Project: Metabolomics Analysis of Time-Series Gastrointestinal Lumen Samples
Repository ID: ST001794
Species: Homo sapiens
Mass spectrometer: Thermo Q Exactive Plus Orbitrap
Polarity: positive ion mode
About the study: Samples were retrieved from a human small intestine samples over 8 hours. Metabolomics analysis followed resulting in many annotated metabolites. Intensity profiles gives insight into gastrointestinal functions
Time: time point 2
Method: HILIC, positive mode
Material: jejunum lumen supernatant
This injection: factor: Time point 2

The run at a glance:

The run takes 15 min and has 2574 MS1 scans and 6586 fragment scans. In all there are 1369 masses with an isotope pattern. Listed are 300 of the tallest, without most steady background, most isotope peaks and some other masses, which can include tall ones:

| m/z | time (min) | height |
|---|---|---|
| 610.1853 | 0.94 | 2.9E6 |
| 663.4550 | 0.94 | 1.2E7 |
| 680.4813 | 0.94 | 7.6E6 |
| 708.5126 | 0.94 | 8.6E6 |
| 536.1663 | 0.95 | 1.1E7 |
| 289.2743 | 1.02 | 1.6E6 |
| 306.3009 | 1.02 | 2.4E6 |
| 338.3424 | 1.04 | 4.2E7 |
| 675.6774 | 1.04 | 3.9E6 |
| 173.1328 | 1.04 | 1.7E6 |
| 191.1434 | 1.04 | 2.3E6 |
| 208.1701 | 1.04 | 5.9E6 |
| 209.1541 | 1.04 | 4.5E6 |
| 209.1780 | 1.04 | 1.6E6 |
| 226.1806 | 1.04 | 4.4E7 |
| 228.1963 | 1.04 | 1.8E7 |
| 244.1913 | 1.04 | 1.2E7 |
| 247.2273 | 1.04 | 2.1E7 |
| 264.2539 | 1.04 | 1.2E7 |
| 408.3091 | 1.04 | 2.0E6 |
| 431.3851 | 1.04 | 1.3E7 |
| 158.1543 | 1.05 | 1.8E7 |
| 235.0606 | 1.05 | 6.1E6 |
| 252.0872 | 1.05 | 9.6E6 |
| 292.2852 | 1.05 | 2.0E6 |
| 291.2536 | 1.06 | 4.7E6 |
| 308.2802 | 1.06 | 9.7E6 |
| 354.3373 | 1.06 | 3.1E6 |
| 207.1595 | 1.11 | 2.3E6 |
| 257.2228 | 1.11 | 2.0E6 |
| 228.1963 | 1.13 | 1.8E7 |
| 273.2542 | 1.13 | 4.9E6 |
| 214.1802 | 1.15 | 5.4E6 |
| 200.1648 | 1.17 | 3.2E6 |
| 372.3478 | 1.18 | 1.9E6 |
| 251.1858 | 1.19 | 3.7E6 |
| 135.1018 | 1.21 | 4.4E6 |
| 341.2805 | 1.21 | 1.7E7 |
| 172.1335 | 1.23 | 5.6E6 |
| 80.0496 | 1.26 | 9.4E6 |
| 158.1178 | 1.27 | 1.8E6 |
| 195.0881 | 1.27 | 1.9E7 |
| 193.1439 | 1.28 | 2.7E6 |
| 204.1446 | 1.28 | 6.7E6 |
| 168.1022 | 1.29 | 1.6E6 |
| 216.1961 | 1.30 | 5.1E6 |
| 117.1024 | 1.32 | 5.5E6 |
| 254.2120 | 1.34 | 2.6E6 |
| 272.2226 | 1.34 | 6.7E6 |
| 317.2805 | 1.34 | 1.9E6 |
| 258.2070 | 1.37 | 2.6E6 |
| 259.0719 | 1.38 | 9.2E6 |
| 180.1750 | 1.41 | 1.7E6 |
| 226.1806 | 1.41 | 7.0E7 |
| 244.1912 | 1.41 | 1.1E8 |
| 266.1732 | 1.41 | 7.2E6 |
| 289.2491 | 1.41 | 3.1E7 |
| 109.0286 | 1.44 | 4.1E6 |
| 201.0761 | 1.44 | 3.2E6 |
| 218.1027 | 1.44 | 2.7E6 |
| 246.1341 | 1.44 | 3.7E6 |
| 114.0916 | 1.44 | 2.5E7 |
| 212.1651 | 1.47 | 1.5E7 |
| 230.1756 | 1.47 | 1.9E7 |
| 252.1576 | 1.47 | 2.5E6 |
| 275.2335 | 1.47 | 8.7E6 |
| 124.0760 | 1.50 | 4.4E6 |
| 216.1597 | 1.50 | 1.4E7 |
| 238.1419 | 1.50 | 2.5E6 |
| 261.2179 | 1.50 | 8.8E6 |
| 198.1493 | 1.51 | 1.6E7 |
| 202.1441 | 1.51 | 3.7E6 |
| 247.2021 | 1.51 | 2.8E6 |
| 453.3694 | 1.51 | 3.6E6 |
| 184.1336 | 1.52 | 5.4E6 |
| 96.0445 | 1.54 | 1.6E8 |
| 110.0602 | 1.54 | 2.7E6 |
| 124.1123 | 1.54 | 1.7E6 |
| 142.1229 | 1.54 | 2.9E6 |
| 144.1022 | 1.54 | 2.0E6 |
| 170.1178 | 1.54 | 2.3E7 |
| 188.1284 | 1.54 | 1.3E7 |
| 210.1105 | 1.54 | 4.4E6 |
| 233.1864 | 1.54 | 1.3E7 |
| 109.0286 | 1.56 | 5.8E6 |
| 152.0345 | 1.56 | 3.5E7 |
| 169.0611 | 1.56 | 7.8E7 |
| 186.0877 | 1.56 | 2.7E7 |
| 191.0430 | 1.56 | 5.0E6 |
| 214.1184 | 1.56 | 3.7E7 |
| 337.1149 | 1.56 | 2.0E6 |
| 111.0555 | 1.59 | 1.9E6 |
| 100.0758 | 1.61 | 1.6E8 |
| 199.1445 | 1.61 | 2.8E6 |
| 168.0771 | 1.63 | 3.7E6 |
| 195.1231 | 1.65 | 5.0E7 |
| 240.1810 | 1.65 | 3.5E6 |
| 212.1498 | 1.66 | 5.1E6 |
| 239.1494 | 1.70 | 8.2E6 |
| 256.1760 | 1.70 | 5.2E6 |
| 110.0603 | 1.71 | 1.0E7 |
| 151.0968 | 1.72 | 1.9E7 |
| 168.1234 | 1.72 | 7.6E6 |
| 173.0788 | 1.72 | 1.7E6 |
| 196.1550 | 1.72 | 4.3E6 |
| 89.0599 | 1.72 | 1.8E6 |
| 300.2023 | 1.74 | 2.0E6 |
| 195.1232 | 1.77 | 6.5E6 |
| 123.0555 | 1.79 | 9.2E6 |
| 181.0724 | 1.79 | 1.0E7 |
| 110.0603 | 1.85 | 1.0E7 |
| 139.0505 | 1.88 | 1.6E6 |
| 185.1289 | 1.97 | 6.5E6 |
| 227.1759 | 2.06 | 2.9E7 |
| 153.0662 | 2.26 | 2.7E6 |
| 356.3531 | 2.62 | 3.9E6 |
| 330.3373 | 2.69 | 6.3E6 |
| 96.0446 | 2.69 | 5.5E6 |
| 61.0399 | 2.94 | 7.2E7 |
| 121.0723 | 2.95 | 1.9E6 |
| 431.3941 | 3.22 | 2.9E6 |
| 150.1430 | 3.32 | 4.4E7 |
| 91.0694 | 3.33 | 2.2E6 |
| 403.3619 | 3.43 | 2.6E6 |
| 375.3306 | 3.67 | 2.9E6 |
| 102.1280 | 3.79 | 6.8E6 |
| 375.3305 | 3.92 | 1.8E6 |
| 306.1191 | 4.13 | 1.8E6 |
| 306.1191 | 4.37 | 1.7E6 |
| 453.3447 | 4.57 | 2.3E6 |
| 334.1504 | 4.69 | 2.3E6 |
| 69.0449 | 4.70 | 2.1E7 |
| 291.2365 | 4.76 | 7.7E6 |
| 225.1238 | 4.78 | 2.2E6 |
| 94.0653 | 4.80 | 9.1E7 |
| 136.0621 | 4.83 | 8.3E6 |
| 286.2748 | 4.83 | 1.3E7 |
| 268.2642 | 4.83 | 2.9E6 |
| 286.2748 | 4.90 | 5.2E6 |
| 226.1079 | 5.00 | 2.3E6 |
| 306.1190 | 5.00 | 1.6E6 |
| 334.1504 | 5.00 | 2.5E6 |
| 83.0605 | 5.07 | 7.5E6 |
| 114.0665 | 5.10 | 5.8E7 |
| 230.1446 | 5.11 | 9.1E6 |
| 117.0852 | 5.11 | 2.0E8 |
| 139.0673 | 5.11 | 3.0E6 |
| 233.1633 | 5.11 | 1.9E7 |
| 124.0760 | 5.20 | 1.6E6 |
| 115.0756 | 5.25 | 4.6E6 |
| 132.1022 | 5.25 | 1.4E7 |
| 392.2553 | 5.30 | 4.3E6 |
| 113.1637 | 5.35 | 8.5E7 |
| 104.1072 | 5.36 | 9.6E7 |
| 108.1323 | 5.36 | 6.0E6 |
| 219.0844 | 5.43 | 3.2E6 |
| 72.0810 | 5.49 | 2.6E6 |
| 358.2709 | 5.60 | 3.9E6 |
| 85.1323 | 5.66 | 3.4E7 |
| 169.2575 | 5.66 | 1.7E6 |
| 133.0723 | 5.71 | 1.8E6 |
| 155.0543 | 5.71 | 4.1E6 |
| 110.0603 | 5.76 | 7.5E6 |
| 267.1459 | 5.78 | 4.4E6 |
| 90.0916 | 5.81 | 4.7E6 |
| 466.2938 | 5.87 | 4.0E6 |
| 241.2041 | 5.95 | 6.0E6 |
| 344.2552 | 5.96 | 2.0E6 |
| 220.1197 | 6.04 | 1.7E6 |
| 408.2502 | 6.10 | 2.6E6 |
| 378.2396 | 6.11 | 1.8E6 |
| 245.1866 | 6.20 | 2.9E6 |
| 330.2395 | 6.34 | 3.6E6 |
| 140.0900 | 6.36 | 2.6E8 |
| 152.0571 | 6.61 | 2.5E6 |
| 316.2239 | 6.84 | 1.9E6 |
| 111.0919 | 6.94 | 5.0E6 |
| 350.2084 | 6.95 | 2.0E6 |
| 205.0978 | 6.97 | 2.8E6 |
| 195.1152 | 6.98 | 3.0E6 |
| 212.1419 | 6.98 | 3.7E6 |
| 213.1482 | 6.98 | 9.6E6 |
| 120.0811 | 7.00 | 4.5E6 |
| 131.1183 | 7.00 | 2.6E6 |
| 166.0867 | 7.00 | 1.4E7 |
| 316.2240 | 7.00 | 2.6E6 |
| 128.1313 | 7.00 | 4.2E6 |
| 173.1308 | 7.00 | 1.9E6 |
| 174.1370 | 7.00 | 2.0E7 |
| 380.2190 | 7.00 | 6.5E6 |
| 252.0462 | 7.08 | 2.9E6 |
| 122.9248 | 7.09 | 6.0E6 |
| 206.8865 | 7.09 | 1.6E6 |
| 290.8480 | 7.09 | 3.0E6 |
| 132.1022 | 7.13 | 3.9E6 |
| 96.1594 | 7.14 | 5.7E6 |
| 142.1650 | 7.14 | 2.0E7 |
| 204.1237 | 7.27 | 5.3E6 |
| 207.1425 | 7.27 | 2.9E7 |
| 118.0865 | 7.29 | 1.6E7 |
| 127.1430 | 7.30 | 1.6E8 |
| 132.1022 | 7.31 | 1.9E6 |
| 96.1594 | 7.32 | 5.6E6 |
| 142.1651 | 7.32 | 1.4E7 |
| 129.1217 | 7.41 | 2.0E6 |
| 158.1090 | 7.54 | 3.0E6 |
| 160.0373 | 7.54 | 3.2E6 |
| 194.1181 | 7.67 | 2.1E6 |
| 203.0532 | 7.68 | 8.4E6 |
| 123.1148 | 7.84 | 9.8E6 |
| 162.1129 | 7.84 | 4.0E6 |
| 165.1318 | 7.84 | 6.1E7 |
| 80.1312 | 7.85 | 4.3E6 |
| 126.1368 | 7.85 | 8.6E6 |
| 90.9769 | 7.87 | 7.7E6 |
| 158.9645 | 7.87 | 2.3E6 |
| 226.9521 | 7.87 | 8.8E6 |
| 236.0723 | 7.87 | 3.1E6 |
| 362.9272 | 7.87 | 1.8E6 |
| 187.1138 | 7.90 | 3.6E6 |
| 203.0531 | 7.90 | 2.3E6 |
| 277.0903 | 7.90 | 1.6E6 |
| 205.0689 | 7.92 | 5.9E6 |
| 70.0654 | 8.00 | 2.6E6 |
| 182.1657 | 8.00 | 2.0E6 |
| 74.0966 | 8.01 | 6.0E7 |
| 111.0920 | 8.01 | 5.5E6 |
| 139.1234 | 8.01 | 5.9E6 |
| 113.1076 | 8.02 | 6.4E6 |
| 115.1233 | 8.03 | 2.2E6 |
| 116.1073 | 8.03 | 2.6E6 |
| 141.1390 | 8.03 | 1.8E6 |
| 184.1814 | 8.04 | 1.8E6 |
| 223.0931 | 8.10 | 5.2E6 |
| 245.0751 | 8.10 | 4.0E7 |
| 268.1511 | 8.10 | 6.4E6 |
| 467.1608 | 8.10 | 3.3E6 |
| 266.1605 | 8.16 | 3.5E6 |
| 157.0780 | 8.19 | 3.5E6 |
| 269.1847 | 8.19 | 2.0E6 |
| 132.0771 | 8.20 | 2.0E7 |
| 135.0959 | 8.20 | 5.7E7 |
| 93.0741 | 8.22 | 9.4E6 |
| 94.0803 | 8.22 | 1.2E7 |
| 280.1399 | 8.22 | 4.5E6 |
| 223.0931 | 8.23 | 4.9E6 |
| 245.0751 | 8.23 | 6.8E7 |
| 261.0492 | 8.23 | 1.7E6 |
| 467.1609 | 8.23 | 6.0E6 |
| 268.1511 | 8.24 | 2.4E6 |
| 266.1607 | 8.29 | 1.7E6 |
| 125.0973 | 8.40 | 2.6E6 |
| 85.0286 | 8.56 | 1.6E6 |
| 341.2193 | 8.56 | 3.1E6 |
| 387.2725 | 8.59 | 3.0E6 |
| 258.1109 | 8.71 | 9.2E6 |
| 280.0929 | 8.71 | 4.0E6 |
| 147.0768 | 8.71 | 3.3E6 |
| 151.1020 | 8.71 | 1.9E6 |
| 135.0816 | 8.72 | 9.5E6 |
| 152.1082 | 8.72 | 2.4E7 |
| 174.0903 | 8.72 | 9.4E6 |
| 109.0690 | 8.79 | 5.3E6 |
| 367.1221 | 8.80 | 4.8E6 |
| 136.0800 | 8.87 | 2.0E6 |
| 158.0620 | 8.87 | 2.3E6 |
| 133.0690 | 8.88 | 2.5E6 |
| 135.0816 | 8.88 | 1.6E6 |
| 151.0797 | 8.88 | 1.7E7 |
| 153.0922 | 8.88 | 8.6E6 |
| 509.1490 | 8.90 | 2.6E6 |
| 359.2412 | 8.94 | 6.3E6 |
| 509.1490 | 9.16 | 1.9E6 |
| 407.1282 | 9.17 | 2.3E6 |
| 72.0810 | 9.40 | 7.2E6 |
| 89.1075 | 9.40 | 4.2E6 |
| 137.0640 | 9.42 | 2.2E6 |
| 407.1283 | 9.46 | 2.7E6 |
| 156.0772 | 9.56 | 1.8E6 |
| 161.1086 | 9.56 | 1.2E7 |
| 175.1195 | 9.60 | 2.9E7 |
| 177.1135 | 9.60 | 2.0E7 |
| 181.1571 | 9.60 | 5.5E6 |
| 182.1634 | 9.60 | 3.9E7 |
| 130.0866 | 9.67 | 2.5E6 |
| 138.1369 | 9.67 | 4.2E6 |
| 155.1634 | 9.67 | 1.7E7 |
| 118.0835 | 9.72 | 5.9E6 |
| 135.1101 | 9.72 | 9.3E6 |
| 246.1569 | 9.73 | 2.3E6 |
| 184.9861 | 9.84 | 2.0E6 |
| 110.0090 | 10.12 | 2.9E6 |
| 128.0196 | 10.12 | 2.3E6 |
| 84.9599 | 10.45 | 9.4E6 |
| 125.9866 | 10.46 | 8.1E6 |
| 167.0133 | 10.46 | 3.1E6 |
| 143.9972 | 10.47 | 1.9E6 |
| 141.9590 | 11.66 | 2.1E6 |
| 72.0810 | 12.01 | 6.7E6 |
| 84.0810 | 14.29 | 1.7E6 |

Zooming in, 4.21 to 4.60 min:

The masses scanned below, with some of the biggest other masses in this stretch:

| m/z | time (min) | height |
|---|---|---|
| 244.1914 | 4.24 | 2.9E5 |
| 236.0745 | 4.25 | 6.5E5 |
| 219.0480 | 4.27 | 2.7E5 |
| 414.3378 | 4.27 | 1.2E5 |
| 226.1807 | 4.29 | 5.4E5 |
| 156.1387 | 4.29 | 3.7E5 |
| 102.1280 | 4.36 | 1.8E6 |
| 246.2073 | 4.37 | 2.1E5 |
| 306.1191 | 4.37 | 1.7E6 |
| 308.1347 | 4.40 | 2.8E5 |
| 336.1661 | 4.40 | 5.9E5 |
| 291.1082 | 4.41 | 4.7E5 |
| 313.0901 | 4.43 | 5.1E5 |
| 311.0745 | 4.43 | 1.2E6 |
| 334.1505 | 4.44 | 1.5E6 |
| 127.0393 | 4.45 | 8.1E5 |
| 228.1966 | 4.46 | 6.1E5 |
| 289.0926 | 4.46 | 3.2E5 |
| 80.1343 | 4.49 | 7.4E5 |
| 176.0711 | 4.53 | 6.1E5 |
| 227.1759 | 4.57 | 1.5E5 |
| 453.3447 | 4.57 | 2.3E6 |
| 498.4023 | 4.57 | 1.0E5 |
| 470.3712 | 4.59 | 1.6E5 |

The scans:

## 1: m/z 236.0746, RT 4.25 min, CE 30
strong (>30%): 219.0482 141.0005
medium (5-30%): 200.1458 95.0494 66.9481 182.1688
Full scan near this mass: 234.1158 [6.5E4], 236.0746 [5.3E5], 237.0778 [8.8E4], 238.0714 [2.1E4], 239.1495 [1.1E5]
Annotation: Best structure, with high confidence: Diphenylsulfone, O=S(=O)(c1ccccc1)c1ccccc1 (C12H10O2S, [M+NH4]+). (p = 0.95).
Fragment ions:
  95.0494: C6H7O+
  141.0005: C6H5O2S+ (*S(=O)(=O)c1ccccc1)
  219.0482: C12H11O2S+ (NH3 lost)
Candidates for C12H10O2S [M+NH4]+, with the chance of each:
  Diphenylsulfone, O=S(=O)(c1ccccc1)c1ccccc1 (95%)
  not listed (5%)

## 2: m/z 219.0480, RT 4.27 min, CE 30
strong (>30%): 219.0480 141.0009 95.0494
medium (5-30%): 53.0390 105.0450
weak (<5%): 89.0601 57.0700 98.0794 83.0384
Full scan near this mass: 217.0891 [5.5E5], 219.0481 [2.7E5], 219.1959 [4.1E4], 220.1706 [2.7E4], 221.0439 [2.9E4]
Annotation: Composition C12H11O2S+; not identified further. (p = 1.00). Class: Benzene and substituted derivatives.
Fragment ions:
  53.0390: C4H5+
  95.0494: C6H7O+
  141.0009: C6H5O2S+ (C6H6 lost)
  219.0480: precursor

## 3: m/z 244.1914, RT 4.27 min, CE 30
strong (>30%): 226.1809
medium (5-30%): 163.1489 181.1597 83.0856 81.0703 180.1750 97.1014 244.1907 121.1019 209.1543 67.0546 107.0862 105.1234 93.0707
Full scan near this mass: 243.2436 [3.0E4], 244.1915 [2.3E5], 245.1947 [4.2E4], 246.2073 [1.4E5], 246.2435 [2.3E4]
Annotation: C13H26NO3+; most likely C13H25NO3 as [M+H]+. No structure assigned. (p = 0.95).
Fragment ions:
  67.0546: C5H7+
  81.0703: C6H9+
  83.0856: C6H11+
  93.0707: C7H9+
  97.1014: C7H13+
  107.0862: C8H11+
  121.1019: C9H13+
  163.1489: C12H19+
  180.1750: C12H22N+ (CH2O2 + H2O lost)
  181.1597: C12H21O+ (CH5NO2 lost)
  209.1543: C13H21O2+ (H2O + NH3 lost)
  226.1809: C13H24NO2+ (H2O lost)
  244.1907: precursor
Candidates for C13H25NO3 [M+H]+, with the chance of each:
  12-formamidododecanoic acid, O=CNCCCCCCCCCCCC(=O)O (16%)
  N-Undecanoylglycine, CCCCCCCCCCC(=O)NCC(=O)O (9%)
  13-amino-13-oxotridecanoic acid, NC(=O)CCCCCCCCCCCC(=O)O (in silico) (3%)
  not listed (72%)

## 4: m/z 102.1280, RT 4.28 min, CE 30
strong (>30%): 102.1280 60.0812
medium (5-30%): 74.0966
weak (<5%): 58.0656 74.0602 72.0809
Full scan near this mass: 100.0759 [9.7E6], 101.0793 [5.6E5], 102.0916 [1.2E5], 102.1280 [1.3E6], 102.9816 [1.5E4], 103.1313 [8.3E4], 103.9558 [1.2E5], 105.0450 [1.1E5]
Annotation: Composition C6H16N+; not identified further. (p = 1.00).
Fragment ions:
  58.0656: C3H8N+ (C3H8 lost)
  60.0812: C3H10N+ (C3H6 lost)
  74.0966: C4H12N+ (C2H4 lost)
  102.1280: precursor

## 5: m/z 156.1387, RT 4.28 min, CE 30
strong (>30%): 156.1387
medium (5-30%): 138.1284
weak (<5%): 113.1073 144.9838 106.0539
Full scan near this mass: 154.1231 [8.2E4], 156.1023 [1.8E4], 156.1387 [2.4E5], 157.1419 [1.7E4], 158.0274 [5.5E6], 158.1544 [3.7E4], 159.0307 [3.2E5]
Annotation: Composition C9H18NO+; not identified further. (p = 0.97).
Fragment ions:
  138.1284: C9H16N+ (H2O lost)
  156.1387: precursor

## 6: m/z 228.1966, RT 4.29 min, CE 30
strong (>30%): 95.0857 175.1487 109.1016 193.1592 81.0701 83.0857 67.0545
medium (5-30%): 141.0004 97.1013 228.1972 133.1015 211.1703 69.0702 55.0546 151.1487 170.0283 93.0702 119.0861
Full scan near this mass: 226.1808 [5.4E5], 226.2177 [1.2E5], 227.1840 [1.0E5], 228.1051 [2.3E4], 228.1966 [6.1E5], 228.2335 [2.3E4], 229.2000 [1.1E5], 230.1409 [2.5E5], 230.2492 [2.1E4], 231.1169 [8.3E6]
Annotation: Composition C13H26NO2+; not identified further. (p = 1.00).
Fragment ions:
  55.0546: C4H7+
  67.0545: C5H7+
  69.0702: C5H9+
  81.0701: C6H9+
  83.0857: C6H11+
  93.0702: C7H9+
  95.0857: C7H11+
  97.1013: C7H13+
  109.1016: C8H13+
  119.0861: C9H11+
  133.1015: C10H13+
  151.1487: C11H19+ (C2H7NO2 lost)
  175.1487: C13H19+ (2 H2O + NH3 lost)
  193.1592: C13H21O+ (H2O + NH3 lost)
  211.1703: C13H23O2+ (NH3 lost)
  228.1972: precursor

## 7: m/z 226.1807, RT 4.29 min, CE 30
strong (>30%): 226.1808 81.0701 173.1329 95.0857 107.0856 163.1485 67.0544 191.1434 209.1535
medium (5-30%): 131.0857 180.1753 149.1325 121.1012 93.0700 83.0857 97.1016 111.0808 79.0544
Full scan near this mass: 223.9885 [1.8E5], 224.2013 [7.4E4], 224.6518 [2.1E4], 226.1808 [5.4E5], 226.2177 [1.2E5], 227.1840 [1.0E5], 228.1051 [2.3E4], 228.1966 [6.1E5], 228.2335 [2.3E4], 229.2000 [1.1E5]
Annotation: Composition C13H24NO2+; not identified further. (p = 0.99).
Fragment ions:
  67.0544: C5H7+
  79.0544: C6H7+
  81.0701: C6H9+
  83.0857: C6H11+
  93.0700: C7H9+
  95.0857: C7H11+
  97.1016: C7H13+
  107.0856: C8H11+
  111.0808: C7H11O+
  121.1012: C9H13+
  131.0857: C10H11+
  149.1325: C11H17+ (C2H7NO2 lost)
  163.1485: C12H19+ (CH5NO2 lost)
  173.1329: C13H17+ (2 H2O + NH3 lost)
  180.1753: C12H22N+ (CH2O2 lost)
  191.1434: C13H19O+ (H2O + NH3 lost)
  209.1535: C13H21O2+ (NH3 lost)
  226.1808: precursor

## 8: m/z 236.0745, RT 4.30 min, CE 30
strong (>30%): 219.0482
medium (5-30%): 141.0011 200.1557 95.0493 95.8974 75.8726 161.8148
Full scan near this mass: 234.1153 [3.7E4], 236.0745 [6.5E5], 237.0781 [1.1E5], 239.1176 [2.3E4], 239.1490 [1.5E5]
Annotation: Best structure, with high confidence: Diphenylsulfone, O=S(=O)(c1ccccc1)c1ccccc1 (C12H10O2S, [M+NH4]+). (p = 0.94). Class: Benzene and substituted derivatives.
Fragment ions:
  95.0493: C6H7O+
  141.0011: C6H5O2S+ (*S(=O)(=O)c1ccccc1)
  219.0482: C12H11O2S+ (NH3 lost)
Candidates for C12H10O2S [M+NH4]+, with the chance of each:
  Diphenylsulfone, O=S(=O)(c1ccccc1)c1ccccc1 (94%)
  not listed (6%)

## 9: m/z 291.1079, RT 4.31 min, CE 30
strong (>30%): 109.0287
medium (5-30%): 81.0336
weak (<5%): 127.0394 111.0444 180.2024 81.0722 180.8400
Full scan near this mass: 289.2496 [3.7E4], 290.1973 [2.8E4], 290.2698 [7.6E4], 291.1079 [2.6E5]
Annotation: C12H19O8+; most likely C12H18O8 as [M+H]+. No structure assigned. (p = 0.96).
Fragment ions:
  81.0336: C5H5O+
  109.0287: C6H5O2+
Candidates for C12H18O8 [M+H]+, with the chance of each:
  O=Cc1ccc(COCC(O)C(O)C(O)C(O)CO)o1 (48%)
  not listed (52%)

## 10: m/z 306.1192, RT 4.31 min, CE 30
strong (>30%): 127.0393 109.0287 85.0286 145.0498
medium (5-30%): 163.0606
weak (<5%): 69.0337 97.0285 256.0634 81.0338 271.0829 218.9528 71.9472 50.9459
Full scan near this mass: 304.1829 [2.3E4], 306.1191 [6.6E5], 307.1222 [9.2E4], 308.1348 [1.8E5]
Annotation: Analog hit: 2-Hydroxy-4-(2-hydroxyethyl)phenyl-beta-D-glucopyranoside | OCCc1ccc(OC2OC(CO)C(O)C(O)C2O)c(O)c1 | [M+NH4]+ | delta -28.0313 | -C2H4. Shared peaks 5, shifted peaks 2. Likely C12H16O8, observed as [M+NH4]+. The scaffold is a hypothesis.
Fragment ions:
  69.0337: C4H5O+
  81.0338: C5H5O+
  85.0286: C4H5O2+
  97.0285: C5H5O2+
  109.0287: C6H5O2+
  127.0393: C6H7O3+
  145.0498: C6H9O4+

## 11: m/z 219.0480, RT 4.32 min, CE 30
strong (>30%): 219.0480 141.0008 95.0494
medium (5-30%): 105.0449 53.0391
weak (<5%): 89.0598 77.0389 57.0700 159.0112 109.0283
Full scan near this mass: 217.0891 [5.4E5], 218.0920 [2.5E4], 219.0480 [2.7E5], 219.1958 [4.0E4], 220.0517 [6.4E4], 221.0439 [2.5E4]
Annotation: Composition C12H11O2S+; not identified further. (p = 1.00).
Fragment ions:
  53.0391: C4H5+
  95.0494: C6H7O+
  141.0008: C6H5O2S+ (C6H6 lost)
  219.0480: precursor

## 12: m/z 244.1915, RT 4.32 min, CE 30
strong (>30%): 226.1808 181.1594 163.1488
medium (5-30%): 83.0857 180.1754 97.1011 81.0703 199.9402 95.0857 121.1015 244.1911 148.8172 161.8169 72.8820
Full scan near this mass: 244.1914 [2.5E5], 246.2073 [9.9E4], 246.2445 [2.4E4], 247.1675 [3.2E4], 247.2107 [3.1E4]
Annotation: C13H26NO3+; most likely C13H25NO3 as [M+H]+. No structure assigned. (p = 0.95).
Fragment ions:
  81.0703: C6H9+
  83.0857: C6H11+
  95.0857: C7H11+
  97.1011: C7H13+
  121.1015: C9H13+
  163.1488: C12H19+
  180.1754: C12H22N+ (CH2O2 + H2O lost)
  181.1594: C12H21O+ (CH5NO2 lost)
  226.1808: C13H24NO2+ (H2O lost)
  244.1911: precursor
Candidates for C13H25NO3 [M+H]+, with the chance of each:
  12-formamidododecanoic acid, O=CNCCCCCCCCCCCC(=O)O (16%)
  N-Undecanoylglycine, CCCCCCCCCCC(=O)NCC(=O)O (9%)
  13-amino-13-oxotridecanoic acid, NC(=O)CCCCCCCCCCCC(=O)O (in silico) (3%)
  not listed (72%)

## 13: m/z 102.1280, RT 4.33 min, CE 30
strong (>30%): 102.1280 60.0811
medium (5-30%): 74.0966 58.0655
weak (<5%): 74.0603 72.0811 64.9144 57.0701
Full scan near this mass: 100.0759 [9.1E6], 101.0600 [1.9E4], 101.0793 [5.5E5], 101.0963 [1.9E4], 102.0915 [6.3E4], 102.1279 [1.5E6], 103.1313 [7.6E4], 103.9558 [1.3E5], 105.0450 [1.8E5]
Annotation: Composition C6H16N+; not identified further. (p = 1.00).
Fragment ions:
  58.0655: C3H8N+ (C3H8 lost)
  60.0811: C3H10N+ (C3H6 lost)
  74.0966: C4H12N+ (C2H4 lost)
  102.1280: precursor

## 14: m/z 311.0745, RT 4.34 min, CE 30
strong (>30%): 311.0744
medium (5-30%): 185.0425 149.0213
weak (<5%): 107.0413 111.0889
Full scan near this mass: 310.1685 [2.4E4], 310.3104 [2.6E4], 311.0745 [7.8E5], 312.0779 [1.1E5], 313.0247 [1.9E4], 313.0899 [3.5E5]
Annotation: C12H16NaO8+; most likely C12H16O8 as [M+Na]+. No structure assigned. (p = 0.90).
Fragment ions:
  149.0213: C6H6NaO3+
  185.0425: C6H10NaO5+
  311.0744: precursor
Candidates for C12H16O8 [M+Na]+, with the chance of each:
  Cc1occc(=O)c1OC1OC(CO)C(O)C(O)C1O (40%)
  Glucosylisomaltol, CC(=O)c1occc1OC1OC(CO)C(O)C(O)C1O (7%)
  not listed (53%)

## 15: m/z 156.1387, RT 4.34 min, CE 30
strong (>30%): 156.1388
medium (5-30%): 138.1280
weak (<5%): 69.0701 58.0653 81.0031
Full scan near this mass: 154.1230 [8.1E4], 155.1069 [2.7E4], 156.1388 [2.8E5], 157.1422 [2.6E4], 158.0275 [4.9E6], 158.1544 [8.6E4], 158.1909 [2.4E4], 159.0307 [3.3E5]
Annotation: Composition C9H18NO+; not identified further. (p = 0.98).
Fragment ions:
  58.0653: C3H8N+ (C6H10O lost)
  69.0701: C5H9+ (C4H9NO lost)
  138.1280: C9H16N+ (H2O lost)
  156.1388: precursor
Candidates for C9H17NO [M+H]+, with the chance of each:
  4-ethenyl-2,5-dimethylpiperidin-4-ol, C=CC1(O)CC(C)NCC1C (14%)
  8a-methyl-2,3,5,6,7,8-hexahydro-1H-indolizin-8-ol, CC12CCCN1CCCC2O (5%)
  2,3,4,6,7,8,9,9a-octahydro-1H-quinolizin-1-ol, OC1CCCN2CCCCC12 (4%)
  not listed (77%)

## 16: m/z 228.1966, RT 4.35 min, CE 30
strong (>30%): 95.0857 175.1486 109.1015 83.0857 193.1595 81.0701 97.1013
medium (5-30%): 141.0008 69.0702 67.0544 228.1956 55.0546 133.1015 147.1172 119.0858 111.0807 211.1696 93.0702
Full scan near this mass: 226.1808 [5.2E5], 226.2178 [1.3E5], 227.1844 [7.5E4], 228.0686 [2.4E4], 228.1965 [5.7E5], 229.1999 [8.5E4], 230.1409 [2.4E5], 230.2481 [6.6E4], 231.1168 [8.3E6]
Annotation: Composition C13H26NO2+; not identified further. (p = 1.00).
Fragment ions:
  55.0546: C4H7+
  67.0544: C5H7+
  69.0702: C5H9+
  81.0701: C6H9+
  83.0857: C6H11+
  93.0702: C7H9+
  95.0857: C7H11+
  97.1013: C7H13+
  109.1015: C8H13+
  111.0807: C7H11O+
  119.0858: C9H11+
  133.1015: C10H13+
  147.1172: C11H15+
  175.1486: C13H19+ (2 H2O + NH3 lost)
  193.1595: C13H21O+ (H2O + NH3 lost)
  211.1696: C13H23O2+ (NH3 lost)
  228.1956: precursor

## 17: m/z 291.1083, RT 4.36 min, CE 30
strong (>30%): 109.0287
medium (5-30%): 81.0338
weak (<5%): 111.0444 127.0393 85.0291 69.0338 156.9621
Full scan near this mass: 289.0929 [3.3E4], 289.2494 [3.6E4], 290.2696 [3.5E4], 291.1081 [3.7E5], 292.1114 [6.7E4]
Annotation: C12H19O8+; most likely C12H18O8 as [M+H]+. No structure assigned. (p = 0.96).
Fragment ions:
  81.0338: C5H5O+
  109.0287: C6H5O2+
  111.0444: C6H7O2+
Candidates for C12H18O8 [M+H]+, with the chance of each:
  O=Cc1ccc(COCC(O)C(O)C(O)C(O)CO)o1 (48%)
  not listed (52%)

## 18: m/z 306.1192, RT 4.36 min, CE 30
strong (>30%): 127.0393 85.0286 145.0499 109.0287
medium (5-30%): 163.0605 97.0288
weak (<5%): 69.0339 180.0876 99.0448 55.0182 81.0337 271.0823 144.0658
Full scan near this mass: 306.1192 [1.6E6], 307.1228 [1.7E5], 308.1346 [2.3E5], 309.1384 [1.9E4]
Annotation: Composition C12H20NO8+; not identified further. This ion alone may not settle the call. (p = 0.93).
Fragment ions:
  69.0339: C4H5O+
  85.0286: C4H5O2+
  97.0288: C5H5O2+
  109.0287: C6H5O2+
  127.0393: C6H7O3+
  145.0499: C6H9O4+
  163.0605: C6H11O5+

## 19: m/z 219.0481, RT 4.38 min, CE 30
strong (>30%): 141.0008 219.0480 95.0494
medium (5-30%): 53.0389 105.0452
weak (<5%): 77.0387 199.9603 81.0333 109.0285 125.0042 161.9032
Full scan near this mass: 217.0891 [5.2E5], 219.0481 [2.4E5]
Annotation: C12H11O2S+; most likely C12H10O2S as [M+H]+. No structure assigned. (p = 1.00). Class: Benzene and substituted derivatives.
Fragment ions:
  53.0389: C4H5+
  95.0494: C6H7O+
  141.0008: C6H5O2S+ (C6H6 lost)
  219.0480: precursor
Candidates for C12H10O2S [M+H]+, with the chance of each:
  Diphenylsulfone, O=S(=O)(c1ccccc1)c1ccccc1 (45%)
  not listed (55%)

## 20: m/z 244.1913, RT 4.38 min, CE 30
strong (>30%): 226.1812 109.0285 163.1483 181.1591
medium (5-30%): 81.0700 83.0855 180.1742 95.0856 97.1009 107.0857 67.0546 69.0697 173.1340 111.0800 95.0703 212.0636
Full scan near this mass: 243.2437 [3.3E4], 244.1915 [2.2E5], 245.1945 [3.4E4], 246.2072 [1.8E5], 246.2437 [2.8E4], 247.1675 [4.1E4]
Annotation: C13H26NO3+; most likely C13H25NO3 as [M+H]+. No structure assigned. (p = 0.94). Class: Fatty Acyls.
Fragment ions:
  67.0546: C5H7+
  69.0697: C5H9+
  81.0700: C6H9+
  83.0855: C6H11+
  95.0856: C7H11+
  97.1009: C7H13+
  107.0857: C8H11+
  109.0285: C6H5O2+
  111.0800: C7H11O+
  163.1483: C12H19+
  180.1742: C12H22N+ (CH2O2 + H2O lost)
  181.1591: C12H21O+ (CH5NO2 lost)
  226.1812: C13H24NO2+ (H2O lost)
Candidates for C13H25NO3 [M+H]+, with the chance of each:
  12-formamidododecanoic acid, O=CNCCCCCCCCCCCC(=O)O (16%)
  N-Undecanoylglycine, CCCCCCCCCCC(=O)NCC(=O)O (9%)
  13-amino-13-oxotridecanoic acid, NC(=O)CCCCCCCCCCCC(=O)O (in silico) (3%)
  not listed (72%)

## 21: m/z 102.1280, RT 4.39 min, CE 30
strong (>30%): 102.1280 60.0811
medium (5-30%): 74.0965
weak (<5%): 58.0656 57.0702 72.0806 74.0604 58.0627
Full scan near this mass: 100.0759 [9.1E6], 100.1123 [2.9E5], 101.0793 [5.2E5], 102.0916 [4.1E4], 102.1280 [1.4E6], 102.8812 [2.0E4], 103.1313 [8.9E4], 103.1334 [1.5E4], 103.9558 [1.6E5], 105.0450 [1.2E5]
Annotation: Composition C6H16N+; not identified further. (p = 1.00).
Fragment ions:
  58.0656: C3H8N+ (C3H8 lost)
  60.0811: C3H10N+ (C3H6 lost)
  74.0965: C4H12N+ (C2H4 lost)
  102.1280: precursor

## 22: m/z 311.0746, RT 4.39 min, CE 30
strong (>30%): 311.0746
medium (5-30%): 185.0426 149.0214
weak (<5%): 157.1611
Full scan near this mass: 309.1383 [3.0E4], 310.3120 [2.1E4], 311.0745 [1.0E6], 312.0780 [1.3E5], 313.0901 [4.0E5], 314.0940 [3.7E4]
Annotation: Composition C12H16NaO8+; not identified further. (p = 0.99).
Fragment ions:
  149.0214: C6H6NaO3+
  185.0426: C6H10NaO5+
  311.0746: precursor
Candidates for C12H16O8 [M+Na]+, with the chance of each:
  CC(=O)c1cc(OC2OC(CO)C(O)C(O)C2O)co1 (13%)
  C=C1OC(C)=C(OC2OC(CO)C(O)C(O)C2O)C1=O (4%)
  Glucosylisomaltol, CC(=O)c1occc1OC1OC(CO)C(O)C(O)C1O (4%)
  Cc1c(OC2OC(CO)C(O)C(O)C2O)ccoc1=O (in silico) (3%)
  not listed (76%)

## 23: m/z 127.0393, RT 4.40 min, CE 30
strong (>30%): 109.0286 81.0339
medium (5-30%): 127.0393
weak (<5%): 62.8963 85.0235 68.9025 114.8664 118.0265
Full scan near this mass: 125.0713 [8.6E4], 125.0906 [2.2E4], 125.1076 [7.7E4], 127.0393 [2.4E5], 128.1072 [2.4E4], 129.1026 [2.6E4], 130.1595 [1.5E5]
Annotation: Composition C6H7O3+; not identified further. (p = 1.00).
Fragment ions:
  81.0339: C5H5O+ (CH2O2 lost)
  109.0286: C6H5O2+ (H2O lost)
  127.0393: precursor

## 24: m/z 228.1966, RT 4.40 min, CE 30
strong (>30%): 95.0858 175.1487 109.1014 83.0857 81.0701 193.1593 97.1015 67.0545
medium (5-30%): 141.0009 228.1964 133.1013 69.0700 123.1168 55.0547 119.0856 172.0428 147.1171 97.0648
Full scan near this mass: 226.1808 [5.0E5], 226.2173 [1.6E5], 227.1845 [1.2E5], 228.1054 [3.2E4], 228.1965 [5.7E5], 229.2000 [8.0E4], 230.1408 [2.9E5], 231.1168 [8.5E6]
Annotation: Composition C13H26NO2+; not identified further. (p = 1.00). Class: Fatty Acyls.
Fragment ions:
  55.0547: C4H7+
  67.0545: C5H7+
  69.0700: C5H9+
  81.0701: C6H9+
  83.0857: C6H11+
  95.0858: C7H11+
  97.0648: C6H9O+
  97.1015: C7H13+
  109.1014: C8H13+
  119.0856: C9H11+
  123.1168: C9H15+
  133.1013: C10H13+
  147.1171: C11H15+
  175.1487: C13H19+ (2 H2O + NH3 lost)
  193.1593: C13H21O+ (H2O + NH3 lost)
  228.1964: precursor

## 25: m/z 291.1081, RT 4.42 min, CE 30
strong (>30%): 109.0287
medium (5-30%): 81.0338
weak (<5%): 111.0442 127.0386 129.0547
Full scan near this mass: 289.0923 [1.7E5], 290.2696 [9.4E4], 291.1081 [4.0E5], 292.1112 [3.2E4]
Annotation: C12H19O8+; most likely C12H18O8 as [M+H]+. No structure assigned. (p = 0.96).
Fragment ions:
  81.0338: C5H5O+
  109.0287: C6H5O2+
Candidates for C12H18O8 [M+H]+, with the chance of each:
  O=Cc1ccc(COCC(O)C(O)C(O)C(O)CO)o1 (48%)
  not listed (52%)

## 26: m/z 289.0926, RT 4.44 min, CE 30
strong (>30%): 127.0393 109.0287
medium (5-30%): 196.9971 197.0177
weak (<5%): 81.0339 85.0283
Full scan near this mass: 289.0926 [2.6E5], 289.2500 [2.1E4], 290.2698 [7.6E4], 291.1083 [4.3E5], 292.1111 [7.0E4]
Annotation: Appears at about the same time as scan 14, and together they fit one molecule, C12H16O8, as [M+Na]+ there and [M+H]+ here. So this ion is probably C12H17O8+.
Fragment ions:
  109.0287: C6H5O2+
  127.0393: C6H7O3+

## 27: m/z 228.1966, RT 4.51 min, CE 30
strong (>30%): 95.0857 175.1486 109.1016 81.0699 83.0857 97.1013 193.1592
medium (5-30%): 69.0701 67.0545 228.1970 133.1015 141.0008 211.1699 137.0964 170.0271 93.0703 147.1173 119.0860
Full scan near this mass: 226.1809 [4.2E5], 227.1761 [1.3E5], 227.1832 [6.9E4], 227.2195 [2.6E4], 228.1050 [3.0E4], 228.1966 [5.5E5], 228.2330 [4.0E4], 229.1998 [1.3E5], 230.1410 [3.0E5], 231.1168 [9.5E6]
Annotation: Composition C13H26NO2+; not identified further. (p = 1.00).
Fragment ions:
  67.0545: C5H7+
  69.0701: C5H9+
  81.0699: C6H9+
  83.0857: C6H11+
  93.0703: C7H9+
  95.0857: C7H11+
  97.1013: C7H13+
  109.1016: C8H13+
  119.0860: C9H11+
  133.1015: C10H13+
  147.1173: C11H15+
  175.1486: C13H19+ (2 H2O + NH3 lost)
  193.1592: C13H21O+ (H2O + NH3 lost)
  211.1699: C13H23O2+ (NH3 lost)
  228.1970: precursor

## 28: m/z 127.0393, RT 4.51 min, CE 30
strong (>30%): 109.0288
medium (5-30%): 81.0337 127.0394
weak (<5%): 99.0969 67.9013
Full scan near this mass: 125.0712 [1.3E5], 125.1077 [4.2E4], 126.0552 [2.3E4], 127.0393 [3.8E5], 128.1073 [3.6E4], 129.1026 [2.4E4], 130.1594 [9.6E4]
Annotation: Composition C6H7O3+; not identified further. (p = 1.00).
Fragment ions:
  81.0337: C5H5O+ (CH2O2 lost)
  109.0288: C6H5O2+ (H2O lost)
  127.0394: precursor

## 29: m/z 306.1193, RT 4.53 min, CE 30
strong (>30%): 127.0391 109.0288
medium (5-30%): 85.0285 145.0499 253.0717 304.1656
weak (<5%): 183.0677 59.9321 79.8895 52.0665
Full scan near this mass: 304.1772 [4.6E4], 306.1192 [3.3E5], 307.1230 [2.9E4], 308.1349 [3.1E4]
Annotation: Composition C12H20NO8+; not identified further. (p = 1.00).
Fragment ions:
  85.0285: C4H5O2+
  109.0288: C6H5O2+
  127.0391: C6H7O3+
  145.0499: C6H9O4+
  253.0717: C12H13O6+ (2 H2O + NH3 lost)

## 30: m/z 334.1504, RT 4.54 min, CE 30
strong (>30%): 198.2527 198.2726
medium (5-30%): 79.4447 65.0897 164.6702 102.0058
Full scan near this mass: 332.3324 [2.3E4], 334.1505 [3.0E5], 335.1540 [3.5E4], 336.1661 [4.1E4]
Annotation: Best ion formula, uncertain: C14H24NO8+. A better scan would help confirm this. Much of the strong signal is not assigned to this ion.

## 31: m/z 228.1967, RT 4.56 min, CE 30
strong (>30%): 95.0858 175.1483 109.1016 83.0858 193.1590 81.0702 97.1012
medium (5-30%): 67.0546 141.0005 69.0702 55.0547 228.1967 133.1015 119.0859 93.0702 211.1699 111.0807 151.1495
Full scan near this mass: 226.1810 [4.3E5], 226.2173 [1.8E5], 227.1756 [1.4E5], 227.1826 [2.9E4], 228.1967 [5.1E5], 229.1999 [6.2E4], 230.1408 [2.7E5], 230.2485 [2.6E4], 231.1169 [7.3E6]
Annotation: Composition C13H26NO2+; not identified further. (p = 1.00). Class: Fatty Acyls.
Fragment ions:
  55.0547: C4H7+
  67.0546: C5H7+
  69.0702: C5H9+
  81.0702: C6H9+
  83.0858: C6H11+
  93.0702: C7H9+
  95.0858: C7H11+
  97.1012: C7H13+
  109.1016: C8H13+
  111.0807: C7H11O+
  119.0859: C9H11+
  133.1015: C10H13+
  151.1495: C11H19+ (C2H7NO2 lost)
  175.1483: C13H19+ (2 H2O + NH3 lost)
  193.1590: C13H21O+ (H2O + NH3 lost)
  211.1699: C13H23O2+ (NH3 lost)
  228.1967: precursor

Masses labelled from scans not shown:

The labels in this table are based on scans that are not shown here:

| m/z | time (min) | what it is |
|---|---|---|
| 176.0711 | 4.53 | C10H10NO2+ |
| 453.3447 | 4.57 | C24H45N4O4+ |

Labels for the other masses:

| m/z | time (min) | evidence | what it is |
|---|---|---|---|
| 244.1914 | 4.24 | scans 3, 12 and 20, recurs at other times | probably C13H25NO3 [M+H]+ (perhaps background, or a peak's tail) |
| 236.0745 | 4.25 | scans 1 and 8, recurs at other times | Diphenylsulfone, C12H10O2S [M+NH4]+, usually a lab contaminant (perhaps background, or a peak's tail) |
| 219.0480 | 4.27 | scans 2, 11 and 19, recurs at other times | probably C12H10O2S [M+H]+ (perhaps background, or a peak's tail) |
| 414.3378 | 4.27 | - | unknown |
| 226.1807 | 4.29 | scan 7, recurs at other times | C13H24NO2+ (perhaps background, or a peak's tail) |
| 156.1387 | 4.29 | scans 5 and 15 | C9H18NO+ |
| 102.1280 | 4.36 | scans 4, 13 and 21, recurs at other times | C6H16N+ (perhaps background, or a peak's tail) |
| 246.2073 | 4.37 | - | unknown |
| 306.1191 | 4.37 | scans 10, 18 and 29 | probably C12H16O8 [M+NH4]+ |
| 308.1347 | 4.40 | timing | probably [M+NH4]+ of the molecule that gives 291.1082 (C12H18O8) |
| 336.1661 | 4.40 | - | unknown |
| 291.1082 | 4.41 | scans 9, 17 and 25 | probably C12H18O8 [M+H]+ |
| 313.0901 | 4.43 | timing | probably [M+Na]+ of the molecule that gives 291.1082 (C12H18O8) |
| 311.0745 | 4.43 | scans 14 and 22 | probably C12H16O8 [M+Na]+ |
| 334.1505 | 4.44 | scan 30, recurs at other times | tentatively C14H24NO8+ (the spectrum may be mixed) (perhaps background, or a peak's tail) |
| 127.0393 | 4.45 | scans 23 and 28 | C6H7O3+ |
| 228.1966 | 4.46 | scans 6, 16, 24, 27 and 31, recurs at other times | C13H26NO2+ (perhaps background, or a peak's tail) |
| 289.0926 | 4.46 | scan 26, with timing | probably [M+H]+ of the molecule that gives 311.0745 (C12H16O8) |
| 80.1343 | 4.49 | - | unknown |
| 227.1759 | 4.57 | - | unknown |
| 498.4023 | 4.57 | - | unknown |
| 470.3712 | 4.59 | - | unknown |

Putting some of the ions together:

- At 4.41 min, 3 masses probably come from one molecule, C12H18O8: 291.1082 [M+H]+, 313.0901 [M+Na]+ and 308.1347 [M+NH4]+.
- At 4.43 min, 2 masses probably come from one molecule, C12H16O8: 311.0745 [M+Na]+ and 289.0926 [M+H]+.